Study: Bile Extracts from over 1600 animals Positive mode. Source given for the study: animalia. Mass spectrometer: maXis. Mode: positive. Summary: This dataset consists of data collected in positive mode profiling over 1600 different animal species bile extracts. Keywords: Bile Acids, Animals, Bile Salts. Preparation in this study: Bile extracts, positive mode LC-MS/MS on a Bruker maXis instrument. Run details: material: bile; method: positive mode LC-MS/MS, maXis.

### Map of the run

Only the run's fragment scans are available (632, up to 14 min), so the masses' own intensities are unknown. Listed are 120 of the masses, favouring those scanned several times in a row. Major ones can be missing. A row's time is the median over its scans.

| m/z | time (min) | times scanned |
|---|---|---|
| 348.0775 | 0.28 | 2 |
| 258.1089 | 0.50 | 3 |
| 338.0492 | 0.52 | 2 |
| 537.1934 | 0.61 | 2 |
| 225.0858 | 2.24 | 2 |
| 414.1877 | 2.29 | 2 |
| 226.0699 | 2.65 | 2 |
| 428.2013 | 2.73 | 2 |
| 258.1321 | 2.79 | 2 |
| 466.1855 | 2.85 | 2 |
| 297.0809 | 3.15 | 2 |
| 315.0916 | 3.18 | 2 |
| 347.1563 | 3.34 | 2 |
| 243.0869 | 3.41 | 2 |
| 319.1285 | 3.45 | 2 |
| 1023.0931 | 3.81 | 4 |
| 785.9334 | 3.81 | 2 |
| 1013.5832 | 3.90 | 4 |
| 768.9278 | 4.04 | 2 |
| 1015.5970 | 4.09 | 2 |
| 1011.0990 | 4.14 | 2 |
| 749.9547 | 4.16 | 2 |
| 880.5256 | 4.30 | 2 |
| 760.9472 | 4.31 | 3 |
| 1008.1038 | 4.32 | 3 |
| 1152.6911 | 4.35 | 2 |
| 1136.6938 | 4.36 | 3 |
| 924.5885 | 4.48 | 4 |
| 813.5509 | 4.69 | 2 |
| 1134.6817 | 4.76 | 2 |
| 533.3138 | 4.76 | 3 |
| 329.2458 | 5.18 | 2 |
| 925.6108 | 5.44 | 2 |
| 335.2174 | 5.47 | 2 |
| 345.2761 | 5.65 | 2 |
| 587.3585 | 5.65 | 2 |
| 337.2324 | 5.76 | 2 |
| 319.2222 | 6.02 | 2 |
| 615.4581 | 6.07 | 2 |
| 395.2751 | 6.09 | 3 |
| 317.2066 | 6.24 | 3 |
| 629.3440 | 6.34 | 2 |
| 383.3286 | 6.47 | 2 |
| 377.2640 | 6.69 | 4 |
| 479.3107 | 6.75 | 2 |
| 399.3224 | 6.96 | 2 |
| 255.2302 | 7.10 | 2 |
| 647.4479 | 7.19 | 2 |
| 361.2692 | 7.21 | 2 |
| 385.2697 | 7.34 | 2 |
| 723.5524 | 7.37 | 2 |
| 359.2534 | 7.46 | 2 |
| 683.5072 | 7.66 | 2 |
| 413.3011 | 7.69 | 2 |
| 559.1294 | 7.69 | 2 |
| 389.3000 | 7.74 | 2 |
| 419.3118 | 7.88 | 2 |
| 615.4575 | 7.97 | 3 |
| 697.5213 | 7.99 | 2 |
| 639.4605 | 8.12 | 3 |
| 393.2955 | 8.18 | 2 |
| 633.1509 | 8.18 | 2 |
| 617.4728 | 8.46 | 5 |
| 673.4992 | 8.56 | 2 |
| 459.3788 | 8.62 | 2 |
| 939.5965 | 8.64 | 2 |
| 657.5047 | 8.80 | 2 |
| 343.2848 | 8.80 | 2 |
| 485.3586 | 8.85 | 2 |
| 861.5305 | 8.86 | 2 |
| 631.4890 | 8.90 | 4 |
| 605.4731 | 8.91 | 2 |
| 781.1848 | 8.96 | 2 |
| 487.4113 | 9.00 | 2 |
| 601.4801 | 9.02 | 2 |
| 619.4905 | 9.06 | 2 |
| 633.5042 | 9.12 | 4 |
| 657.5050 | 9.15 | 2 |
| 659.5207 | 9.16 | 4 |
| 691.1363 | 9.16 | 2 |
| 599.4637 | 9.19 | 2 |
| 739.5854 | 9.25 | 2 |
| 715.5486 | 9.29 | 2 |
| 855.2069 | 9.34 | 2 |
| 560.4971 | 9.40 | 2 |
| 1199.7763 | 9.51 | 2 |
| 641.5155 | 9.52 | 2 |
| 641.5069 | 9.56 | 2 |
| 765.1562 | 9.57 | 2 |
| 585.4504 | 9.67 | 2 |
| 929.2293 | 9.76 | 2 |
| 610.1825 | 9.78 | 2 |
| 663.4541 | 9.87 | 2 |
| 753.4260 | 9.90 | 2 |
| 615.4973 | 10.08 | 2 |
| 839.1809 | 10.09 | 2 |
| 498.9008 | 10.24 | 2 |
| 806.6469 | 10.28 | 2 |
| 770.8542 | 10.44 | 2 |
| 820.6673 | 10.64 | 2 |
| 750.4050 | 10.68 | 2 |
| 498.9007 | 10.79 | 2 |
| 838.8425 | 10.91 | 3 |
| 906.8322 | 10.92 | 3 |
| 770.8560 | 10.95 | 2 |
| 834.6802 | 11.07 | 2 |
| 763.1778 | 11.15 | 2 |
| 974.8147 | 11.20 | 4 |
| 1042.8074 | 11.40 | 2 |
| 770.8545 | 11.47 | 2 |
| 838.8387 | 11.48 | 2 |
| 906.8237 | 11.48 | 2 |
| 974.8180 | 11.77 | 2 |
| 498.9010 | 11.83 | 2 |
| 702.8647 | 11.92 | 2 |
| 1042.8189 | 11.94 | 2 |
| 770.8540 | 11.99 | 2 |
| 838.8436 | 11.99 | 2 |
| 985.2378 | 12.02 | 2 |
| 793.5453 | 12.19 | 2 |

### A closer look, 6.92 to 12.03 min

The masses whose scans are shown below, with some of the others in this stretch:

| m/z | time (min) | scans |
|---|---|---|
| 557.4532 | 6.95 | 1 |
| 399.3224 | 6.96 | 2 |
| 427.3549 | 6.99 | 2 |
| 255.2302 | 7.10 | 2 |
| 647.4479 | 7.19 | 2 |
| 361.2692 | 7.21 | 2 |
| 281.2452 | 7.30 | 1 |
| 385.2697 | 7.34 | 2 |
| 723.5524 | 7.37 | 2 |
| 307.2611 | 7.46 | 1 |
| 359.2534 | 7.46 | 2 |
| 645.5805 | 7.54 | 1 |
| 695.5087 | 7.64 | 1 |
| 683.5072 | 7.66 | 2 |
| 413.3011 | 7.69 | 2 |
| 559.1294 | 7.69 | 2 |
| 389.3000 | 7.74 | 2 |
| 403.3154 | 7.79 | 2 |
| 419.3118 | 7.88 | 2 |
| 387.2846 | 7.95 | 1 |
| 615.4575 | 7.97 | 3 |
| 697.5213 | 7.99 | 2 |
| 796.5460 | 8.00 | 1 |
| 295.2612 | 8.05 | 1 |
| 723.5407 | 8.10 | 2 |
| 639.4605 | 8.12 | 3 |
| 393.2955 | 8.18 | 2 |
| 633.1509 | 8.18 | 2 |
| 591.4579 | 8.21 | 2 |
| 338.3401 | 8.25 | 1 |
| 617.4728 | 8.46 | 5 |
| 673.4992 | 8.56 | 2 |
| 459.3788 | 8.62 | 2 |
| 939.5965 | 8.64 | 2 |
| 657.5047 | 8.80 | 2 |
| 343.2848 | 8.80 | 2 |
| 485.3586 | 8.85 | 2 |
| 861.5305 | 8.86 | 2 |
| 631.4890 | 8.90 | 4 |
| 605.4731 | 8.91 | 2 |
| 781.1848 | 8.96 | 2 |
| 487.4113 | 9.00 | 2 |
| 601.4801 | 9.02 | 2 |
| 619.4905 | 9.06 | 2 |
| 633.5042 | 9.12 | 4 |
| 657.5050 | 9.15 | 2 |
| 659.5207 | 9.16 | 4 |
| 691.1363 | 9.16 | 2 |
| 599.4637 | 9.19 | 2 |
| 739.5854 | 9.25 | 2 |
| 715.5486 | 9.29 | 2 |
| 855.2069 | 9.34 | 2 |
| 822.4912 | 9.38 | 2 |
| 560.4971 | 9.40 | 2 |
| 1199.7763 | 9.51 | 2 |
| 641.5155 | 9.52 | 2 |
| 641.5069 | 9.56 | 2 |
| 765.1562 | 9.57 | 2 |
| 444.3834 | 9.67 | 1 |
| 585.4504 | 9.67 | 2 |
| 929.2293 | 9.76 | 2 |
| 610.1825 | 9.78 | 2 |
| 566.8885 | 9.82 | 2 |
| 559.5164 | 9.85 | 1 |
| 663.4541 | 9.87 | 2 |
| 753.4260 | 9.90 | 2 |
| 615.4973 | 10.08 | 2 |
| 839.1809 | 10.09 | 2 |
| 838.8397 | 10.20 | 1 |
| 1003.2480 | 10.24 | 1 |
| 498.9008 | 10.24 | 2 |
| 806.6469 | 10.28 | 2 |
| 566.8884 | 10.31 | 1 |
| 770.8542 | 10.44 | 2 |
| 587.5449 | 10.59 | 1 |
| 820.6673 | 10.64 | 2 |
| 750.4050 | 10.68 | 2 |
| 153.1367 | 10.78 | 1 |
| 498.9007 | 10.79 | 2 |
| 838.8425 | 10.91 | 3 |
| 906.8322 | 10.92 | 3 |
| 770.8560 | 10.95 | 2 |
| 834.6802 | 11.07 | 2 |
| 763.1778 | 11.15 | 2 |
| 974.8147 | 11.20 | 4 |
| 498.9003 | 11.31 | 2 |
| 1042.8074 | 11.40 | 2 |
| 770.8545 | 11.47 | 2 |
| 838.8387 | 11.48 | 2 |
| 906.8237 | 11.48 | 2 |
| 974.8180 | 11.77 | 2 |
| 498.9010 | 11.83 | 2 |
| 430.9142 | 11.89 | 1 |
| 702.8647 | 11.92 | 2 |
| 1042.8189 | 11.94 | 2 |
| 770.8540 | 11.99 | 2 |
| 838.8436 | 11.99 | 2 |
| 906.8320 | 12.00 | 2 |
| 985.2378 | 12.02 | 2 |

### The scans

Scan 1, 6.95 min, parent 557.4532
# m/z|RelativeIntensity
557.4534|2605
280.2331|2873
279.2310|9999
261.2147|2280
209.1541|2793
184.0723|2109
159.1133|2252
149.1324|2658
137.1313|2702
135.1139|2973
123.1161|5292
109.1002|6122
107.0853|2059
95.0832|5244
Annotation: Composition C36H61O4+; not identified further. Estimated probability 1.00. Class: Fatty Acyls.
Annotated peaks: 107.0853: C8H11+; 109.1002: C8H13+; 123.1161: C9H15+; 137.1313: C10H17+; 149.1324: C11H17+; 209.1541: C13H21O2+; 279.2310: C18H31O2+; 557.4534: C36H61O4+ precursor

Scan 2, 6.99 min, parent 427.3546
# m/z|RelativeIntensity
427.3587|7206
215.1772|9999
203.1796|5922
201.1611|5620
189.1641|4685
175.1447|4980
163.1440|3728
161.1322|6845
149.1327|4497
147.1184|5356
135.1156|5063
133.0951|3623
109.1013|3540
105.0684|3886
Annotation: Composition C29H47O2+; not identified further. Estimated probability 1.00.
Annotated peaks: 105.0684: C8H9+; 109.1013: C8H13+; 135.1156: C10H15+; 149.1327: C11H17+; 161.1322: C12H17+; 189.1641: C14H21+; 201.1611: C15H21+; 203.1796: C15H23+; 215.1772: C16H23+; 427.3587: C29H47O2+ precursor

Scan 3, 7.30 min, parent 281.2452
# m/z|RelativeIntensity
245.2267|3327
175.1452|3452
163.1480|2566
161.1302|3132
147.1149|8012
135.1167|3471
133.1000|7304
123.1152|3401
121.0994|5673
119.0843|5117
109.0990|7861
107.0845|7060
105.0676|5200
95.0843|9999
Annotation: Composition C18H33O2+; not identified further. Estimated probability 1.00.
Annotated peaks: 95.0843: C7H11+; 107.0845: C8H11+; 109.0990: C8H13+; 119.0843: C9H11+; 121.0994: C9H13+; 123.1152: C9H15+; 133.1000: C10H13+; 135.1167: C10H15+; 147.1149: C11H15+; 163.1480: C12H19+; 245.2267: C18H29+ (2 H2O lost)

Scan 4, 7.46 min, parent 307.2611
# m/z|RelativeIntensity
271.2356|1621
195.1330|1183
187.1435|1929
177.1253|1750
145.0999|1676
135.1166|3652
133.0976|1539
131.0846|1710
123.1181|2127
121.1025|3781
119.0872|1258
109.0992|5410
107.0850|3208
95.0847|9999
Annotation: Composition C20H35O2+; not identified further. Estimated probability 1.00.
Annotated peaks: 95.0847: C7H11+; 107.0850: C8H11+; 109.0992: C8H13+; 131.0846: C10H11+; 135.1166: C10H15+; 145.0999: C11H13+; 177.1253: C12H17O+

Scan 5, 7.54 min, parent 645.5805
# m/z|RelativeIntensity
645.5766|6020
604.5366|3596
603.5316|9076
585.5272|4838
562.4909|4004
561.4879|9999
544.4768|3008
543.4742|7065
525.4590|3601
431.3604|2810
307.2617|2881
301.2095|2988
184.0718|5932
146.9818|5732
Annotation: Precursor loses C3H6 to 603.5316.

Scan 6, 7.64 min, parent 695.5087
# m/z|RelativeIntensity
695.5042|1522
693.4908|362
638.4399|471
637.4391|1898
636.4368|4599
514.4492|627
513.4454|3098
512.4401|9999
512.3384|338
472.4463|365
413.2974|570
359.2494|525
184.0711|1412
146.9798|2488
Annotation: C37H73N2NaO6P+; most likely C37H73N2O6P as [M+Na]+. No structure assigned. Estimated probability 0.96.
Annotated peaks: 636.4368: C34H64NNaO6P+ (C3H9N lost); 695.5042: C37H73N2NaO6P+ precursor

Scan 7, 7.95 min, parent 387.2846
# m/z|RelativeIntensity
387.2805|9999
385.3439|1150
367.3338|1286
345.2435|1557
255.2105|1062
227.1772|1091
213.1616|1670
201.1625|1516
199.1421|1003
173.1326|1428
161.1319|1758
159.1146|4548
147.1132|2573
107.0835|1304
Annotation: Candidate ion formulas, none certain: C20H39N2O5+, score 0.24. Small ions: 161.1319 C12H17+.

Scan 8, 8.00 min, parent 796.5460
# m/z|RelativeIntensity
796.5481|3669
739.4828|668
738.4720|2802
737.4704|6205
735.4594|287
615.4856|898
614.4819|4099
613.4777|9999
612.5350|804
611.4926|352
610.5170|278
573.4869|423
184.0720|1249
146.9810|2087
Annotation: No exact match. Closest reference: PC 34:1 ([M+Na]+ 782.5670), shifted by +13.9793 (+O -H2). That gives C42H80NO9P ([M+Na]+). Reads as CH2 oxidized to a carbonyl. Treat the relationship as a lead only.
Annotated peaks: 146.9810: C2H5NaO4P+; 737.4704: C39H71NaO9P+ (C3H9N lost); 796.5481: C42H80NNaO9P+ precursor

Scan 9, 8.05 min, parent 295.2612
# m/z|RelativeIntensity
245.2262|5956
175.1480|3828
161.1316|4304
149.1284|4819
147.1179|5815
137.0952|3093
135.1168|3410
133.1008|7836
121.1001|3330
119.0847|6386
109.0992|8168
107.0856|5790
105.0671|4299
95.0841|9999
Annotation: Composition C19H35O2+; not identified further. Estimated probability 1.00. Class: Fatty Acyls.
Annotated peaks: 95.0841: C7H11+; 107.0856: C8H11+; 109.0992: C8H13+; 119.0847: C9H11+; 121.1001: C9H13+; 133.1008: C10H13+; 135.1168: C10H15+; 137.0952: C9H13O+; 161.1316: C12H17+; 245.2262: C18H29+

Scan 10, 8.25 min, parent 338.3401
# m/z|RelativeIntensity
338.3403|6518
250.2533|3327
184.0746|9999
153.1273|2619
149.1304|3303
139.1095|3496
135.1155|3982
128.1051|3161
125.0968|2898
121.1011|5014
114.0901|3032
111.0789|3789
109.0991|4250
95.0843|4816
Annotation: Formula only (level 4): C22H43NO, [M+H]+.
Annotated peaks: 95.0843: C7H11+; 109.0991: C8H13+; 111.0789: C7H11O+; 114.0901: C6H12NO+; 121.1011: C9H13+; 125.0968: C8H13O+; 128.1051: C7H14NO+; 135.1155: C10H15+; 139.1095: C9H15O+; 149.1304: C11H17+; 153.1273: C10H17O+; 250.2533: C17H32N+ (C5H12O lost); 338.3403: C22H44NO+ precursor

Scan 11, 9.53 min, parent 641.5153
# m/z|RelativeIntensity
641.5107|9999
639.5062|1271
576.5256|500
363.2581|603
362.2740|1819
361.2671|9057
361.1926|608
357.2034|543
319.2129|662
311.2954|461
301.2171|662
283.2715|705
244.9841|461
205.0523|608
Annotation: Ion formula probably C41H69O5+. A better scan would help confirm this. Much of the strong signal is not assigned to this ion.

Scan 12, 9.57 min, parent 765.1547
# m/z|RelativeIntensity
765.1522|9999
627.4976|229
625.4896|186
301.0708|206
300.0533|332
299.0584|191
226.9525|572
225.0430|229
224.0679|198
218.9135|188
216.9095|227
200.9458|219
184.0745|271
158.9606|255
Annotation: Likely siloxane background ion. A better scan would help confirm this. Estimated probability 0.93.

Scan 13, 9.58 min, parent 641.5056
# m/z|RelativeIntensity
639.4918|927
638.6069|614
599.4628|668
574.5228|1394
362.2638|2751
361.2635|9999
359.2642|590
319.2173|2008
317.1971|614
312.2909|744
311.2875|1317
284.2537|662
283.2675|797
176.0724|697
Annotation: Ion formula probably C41H69O5+. A better scan would help confirm this. Much of the strong signal is not assigned to this ion.

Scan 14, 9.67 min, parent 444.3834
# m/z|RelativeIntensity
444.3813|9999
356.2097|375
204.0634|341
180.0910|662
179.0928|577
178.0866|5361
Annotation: Ion formula probably C29H50NO2+. A better scan would help confirm this. Estimated probability 0.69.
Candidates for C29H49NO2 [M+H]+, with the chance of each: Cc1c(C)c2c(c(C)c1N=O)CCC(C)(CCCC(C)CCCC(C)CCCC(C)C)O2 0.30; none of these 0.70
Annotated peaks: 178.0866: C10H12NO2+; 444.3813: C29H50NO2+ precursor

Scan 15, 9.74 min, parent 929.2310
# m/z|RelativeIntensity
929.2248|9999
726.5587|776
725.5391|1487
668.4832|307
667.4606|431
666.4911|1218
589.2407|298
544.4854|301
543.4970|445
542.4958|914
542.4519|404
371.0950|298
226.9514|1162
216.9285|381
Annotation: Likely siloxane background ion. A better scan would help confirm this. Estimated probability 0.85.

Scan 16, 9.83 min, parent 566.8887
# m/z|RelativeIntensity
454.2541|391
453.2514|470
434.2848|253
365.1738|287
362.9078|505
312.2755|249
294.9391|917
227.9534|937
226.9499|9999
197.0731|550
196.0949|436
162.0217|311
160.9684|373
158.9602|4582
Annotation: Likely salt cluster ion. Estimated probability 0.80.

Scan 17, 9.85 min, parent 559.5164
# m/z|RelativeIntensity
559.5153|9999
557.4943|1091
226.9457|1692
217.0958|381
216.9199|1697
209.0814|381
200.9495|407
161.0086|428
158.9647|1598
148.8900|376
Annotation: Likely inorganic or metal-containing ion. A better scan would help confirm this. Estimated probability 0.68.

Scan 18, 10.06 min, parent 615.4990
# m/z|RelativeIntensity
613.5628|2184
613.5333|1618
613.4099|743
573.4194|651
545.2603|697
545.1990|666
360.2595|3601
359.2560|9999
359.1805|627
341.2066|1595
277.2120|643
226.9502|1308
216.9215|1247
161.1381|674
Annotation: Ion formula probably C37H68NaO5+.
Annotated peaks: 359.2560: C21H36NaO3+

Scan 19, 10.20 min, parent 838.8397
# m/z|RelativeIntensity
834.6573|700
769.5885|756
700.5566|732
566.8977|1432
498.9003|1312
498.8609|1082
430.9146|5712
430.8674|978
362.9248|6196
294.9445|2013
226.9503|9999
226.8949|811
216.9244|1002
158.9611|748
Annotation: Likely salt cluster ion. Estimated probability 0.89.

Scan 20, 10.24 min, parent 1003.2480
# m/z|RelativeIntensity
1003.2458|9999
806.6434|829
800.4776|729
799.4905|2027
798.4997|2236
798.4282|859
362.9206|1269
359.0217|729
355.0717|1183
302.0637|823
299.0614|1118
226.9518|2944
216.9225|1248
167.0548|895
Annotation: Likely siloxane background ion. A better scan would help confirm this. Estimated probability 0.93.

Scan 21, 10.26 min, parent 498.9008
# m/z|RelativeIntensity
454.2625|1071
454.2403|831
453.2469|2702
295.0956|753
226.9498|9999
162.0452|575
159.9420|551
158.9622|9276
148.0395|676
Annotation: Likely salt cluster ion. Estimated probability 0.80.

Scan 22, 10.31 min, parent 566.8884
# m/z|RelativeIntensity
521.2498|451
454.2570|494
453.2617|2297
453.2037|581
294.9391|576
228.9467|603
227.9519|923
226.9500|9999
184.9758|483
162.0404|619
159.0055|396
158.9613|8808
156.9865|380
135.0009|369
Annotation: Likely salt cluster ion. Estimated probability 0.80.

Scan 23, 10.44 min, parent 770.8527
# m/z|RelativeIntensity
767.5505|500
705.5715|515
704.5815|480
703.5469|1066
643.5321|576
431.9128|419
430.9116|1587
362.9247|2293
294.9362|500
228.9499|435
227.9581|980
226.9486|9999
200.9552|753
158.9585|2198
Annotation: Likely salt cluster ion. A better scan would help confirm this. Estimated probability 0.88.

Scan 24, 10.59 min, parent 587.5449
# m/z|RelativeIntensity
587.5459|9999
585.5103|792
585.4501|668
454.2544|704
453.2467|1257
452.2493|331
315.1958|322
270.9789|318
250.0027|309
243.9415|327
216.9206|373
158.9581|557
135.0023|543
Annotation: Likely inorganic or metal-containing ion. A better scan would help confirm this. Estimated probability 0.78.

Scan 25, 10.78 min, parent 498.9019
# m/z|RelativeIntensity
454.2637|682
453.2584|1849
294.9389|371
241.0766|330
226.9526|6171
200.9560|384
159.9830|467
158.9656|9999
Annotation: Likely salt cluster ion. Estimated probability 0.80.

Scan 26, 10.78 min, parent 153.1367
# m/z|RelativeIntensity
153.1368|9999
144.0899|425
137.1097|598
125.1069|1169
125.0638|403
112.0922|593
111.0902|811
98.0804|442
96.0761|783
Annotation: Ion formula probably C9H17N2+. A better scan would help confirm this.

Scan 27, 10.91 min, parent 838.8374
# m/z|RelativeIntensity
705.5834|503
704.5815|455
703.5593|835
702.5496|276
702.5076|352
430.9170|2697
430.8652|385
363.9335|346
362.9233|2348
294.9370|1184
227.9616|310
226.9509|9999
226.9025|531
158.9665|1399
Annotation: Likely salt cluster ion. Estimated probability 0.89.

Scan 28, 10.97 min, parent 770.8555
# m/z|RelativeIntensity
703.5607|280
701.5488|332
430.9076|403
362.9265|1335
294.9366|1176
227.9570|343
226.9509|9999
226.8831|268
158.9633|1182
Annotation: Likely salt cluster ion. Estimated probability 0.90.

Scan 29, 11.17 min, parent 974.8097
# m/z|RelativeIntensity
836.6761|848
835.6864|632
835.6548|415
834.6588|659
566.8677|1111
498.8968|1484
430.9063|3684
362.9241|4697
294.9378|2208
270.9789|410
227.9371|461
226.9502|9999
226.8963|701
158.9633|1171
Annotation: Likely salt cluster ion. Estimated probability 0.65.

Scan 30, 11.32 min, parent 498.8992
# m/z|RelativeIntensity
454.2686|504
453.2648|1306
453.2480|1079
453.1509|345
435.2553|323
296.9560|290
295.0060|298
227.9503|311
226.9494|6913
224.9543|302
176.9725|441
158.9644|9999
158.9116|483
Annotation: Likely salt cluster ion. Estimated probability 0.80.

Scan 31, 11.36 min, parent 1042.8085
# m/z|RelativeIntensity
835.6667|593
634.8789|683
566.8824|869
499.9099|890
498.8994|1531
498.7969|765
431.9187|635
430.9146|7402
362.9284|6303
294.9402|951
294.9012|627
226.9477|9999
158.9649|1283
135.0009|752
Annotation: Reads as salt cluster ion (C15H11O26F6Na14+). Estimated probability 0.94.

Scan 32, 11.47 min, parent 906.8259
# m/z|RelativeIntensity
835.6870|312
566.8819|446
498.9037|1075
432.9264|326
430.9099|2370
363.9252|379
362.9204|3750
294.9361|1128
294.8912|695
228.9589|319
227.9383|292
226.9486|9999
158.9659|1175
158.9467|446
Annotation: Likely salt cluster ion. Estimated probability 0.90.

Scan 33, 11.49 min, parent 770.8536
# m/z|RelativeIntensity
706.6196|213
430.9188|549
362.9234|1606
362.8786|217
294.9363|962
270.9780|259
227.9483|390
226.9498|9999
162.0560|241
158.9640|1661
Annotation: Likely salt cluster ion. Estimated probability 0.90.

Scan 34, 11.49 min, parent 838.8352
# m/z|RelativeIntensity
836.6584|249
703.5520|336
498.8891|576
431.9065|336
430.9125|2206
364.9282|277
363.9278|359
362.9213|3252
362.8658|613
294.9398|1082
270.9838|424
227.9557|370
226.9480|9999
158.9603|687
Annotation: Likely salt cluster ion. Estimated probability 0.89.

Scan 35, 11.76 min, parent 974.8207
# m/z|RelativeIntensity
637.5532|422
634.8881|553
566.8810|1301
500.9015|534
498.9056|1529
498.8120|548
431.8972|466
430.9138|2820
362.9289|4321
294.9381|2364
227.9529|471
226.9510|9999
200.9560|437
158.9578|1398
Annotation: Ion formula probably C63H108NO6+. A better scan would help confirm this. Much of the strong signal is not assigned to this ion.

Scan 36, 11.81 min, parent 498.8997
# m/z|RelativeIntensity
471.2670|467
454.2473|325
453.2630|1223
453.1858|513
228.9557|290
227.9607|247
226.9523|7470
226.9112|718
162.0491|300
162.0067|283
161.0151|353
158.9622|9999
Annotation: Likely salt cluster ion. Estimated probability 0.80.

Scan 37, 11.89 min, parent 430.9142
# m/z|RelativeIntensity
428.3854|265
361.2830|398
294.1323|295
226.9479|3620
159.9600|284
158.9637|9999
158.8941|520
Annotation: Likely salt cluster ion. Estimated probability 0.80.

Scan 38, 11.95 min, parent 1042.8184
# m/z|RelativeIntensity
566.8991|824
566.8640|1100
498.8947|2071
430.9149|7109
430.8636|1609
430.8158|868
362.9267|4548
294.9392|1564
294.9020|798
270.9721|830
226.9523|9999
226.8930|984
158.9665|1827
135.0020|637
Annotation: Reads as salt cluster ion (C15H11O26F6Na14+). Estimated probability 0.94.

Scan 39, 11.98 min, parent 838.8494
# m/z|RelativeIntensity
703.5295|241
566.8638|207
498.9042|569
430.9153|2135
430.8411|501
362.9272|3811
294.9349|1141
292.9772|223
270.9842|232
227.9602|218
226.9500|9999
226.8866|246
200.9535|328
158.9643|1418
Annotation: Reads as salt cluster ion (C12H8O20F6Na11+). Estimated probability 0.89.

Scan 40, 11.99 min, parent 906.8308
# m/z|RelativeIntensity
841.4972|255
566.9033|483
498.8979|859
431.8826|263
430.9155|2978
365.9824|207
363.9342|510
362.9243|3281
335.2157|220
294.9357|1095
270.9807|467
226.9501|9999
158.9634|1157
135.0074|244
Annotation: Likely salt cluster ion. A better scan would help confirm this. Estimated probability 0.78.

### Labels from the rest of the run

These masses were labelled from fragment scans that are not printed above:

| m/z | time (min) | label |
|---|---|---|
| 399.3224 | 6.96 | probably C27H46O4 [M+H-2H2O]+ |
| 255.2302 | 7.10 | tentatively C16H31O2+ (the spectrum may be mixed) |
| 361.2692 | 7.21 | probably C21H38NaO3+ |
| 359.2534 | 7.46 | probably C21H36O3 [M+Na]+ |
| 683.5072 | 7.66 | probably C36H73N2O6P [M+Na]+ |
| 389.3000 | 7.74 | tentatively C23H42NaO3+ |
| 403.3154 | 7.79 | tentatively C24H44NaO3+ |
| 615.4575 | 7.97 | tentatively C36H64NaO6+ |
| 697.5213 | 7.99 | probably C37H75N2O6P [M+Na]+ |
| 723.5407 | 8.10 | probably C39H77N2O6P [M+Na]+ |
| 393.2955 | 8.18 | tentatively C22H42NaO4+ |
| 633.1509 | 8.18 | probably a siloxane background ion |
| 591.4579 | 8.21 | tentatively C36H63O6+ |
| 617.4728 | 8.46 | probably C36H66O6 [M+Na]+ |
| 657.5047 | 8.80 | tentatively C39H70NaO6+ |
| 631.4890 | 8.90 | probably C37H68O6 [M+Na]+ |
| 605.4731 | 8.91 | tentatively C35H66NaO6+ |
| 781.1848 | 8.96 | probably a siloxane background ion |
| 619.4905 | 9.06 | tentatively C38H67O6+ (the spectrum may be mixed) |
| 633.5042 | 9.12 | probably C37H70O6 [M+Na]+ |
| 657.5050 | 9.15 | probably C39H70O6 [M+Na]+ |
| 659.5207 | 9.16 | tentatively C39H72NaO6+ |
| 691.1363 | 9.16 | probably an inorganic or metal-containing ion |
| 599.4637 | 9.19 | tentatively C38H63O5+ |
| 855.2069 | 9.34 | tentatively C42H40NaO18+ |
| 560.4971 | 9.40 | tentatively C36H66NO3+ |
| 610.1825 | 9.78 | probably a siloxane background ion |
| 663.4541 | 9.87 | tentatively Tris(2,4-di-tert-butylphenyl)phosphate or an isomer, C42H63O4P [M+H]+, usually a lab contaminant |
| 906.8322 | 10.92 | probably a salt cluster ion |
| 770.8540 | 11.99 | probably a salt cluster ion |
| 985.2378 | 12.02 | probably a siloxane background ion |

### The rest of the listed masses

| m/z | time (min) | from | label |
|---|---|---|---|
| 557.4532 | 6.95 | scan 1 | C36H61O4+ |
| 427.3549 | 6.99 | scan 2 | C29H47O2+ |
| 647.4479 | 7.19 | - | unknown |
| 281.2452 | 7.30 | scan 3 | C18H33O2+ |
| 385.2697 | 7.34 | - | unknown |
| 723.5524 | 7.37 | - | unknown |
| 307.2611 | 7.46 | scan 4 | C20H35O2+ |
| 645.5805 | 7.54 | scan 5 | unknown |
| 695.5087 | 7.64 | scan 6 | probably C37H73N2O6P [M+Na]+ |
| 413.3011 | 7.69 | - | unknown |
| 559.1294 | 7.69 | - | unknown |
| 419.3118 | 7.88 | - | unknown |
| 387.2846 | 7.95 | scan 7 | unknown |
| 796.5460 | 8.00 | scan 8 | probably C42H80NO9P [M+Na]+ |
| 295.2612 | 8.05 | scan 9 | C19H35O2+ |
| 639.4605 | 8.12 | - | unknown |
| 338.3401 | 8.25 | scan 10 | probably C22H43NO [M+H]+ |
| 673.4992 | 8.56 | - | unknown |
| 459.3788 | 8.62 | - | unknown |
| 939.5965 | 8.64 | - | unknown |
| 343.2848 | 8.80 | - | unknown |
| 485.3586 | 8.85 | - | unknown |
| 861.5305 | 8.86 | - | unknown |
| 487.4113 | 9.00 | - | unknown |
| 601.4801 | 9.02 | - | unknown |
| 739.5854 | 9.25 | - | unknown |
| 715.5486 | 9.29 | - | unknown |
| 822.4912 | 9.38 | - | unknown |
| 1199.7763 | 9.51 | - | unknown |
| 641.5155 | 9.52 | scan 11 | tentatively C41H69O5+ (the spectrum may be mixed) |
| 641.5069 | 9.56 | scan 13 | tentatively C41H69O5+ (the spectrum may be mixed) |
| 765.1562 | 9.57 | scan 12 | probably a siloxane background ion |
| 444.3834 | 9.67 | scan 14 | tentatively C29H50NO2+ |
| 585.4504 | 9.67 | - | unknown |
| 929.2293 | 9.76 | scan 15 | probably a siloxane background ion |
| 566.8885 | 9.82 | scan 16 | probably a salt cluster ion |
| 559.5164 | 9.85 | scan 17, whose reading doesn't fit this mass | unknown |
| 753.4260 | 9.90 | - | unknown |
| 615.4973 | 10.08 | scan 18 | tentatively C37H68NaO5+ |
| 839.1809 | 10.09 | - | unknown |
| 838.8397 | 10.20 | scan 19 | probably a salt cluster ion |
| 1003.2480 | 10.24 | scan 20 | probably a siloxane background ion |
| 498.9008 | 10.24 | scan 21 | probably a salt cluster ion |
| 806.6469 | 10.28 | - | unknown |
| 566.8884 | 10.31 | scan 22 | probably a salt cluster ion |
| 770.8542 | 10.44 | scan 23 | probably a salt cluster ion |
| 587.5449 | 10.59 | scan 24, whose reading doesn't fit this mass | unknown |
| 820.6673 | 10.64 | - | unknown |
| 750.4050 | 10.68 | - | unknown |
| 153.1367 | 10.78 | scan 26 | tentatively C9H17N2+ |
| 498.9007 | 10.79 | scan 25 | probably a salt cluster ion |
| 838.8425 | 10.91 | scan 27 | probably a salt cluster ion |
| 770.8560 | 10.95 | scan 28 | probably a salt cluster ion |
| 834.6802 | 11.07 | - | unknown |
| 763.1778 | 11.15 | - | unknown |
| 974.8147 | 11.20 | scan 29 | probably a salt cluster ion |
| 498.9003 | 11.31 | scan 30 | probably a salt cluster ion |
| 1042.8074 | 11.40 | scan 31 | probably a salt cluster ion |
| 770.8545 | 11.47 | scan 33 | probably a salt cluster ion |
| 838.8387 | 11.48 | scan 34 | probably a salt cluster ion |
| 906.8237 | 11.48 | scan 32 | probably a salt cluster ion |
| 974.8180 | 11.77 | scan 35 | tentatively C63H108NO6+ (the spectrum may be mixed) |
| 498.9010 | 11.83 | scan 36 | probably a salt cluster ion |
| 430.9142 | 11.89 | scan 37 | probably a salt cluster ion |
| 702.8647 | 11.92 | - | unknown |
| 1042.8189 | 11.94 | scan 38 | probably a salt cluster ion |
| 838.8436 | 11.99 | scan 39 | probably a salt cluster ion |
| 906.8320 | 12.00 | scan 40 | probably a salt cluster ion |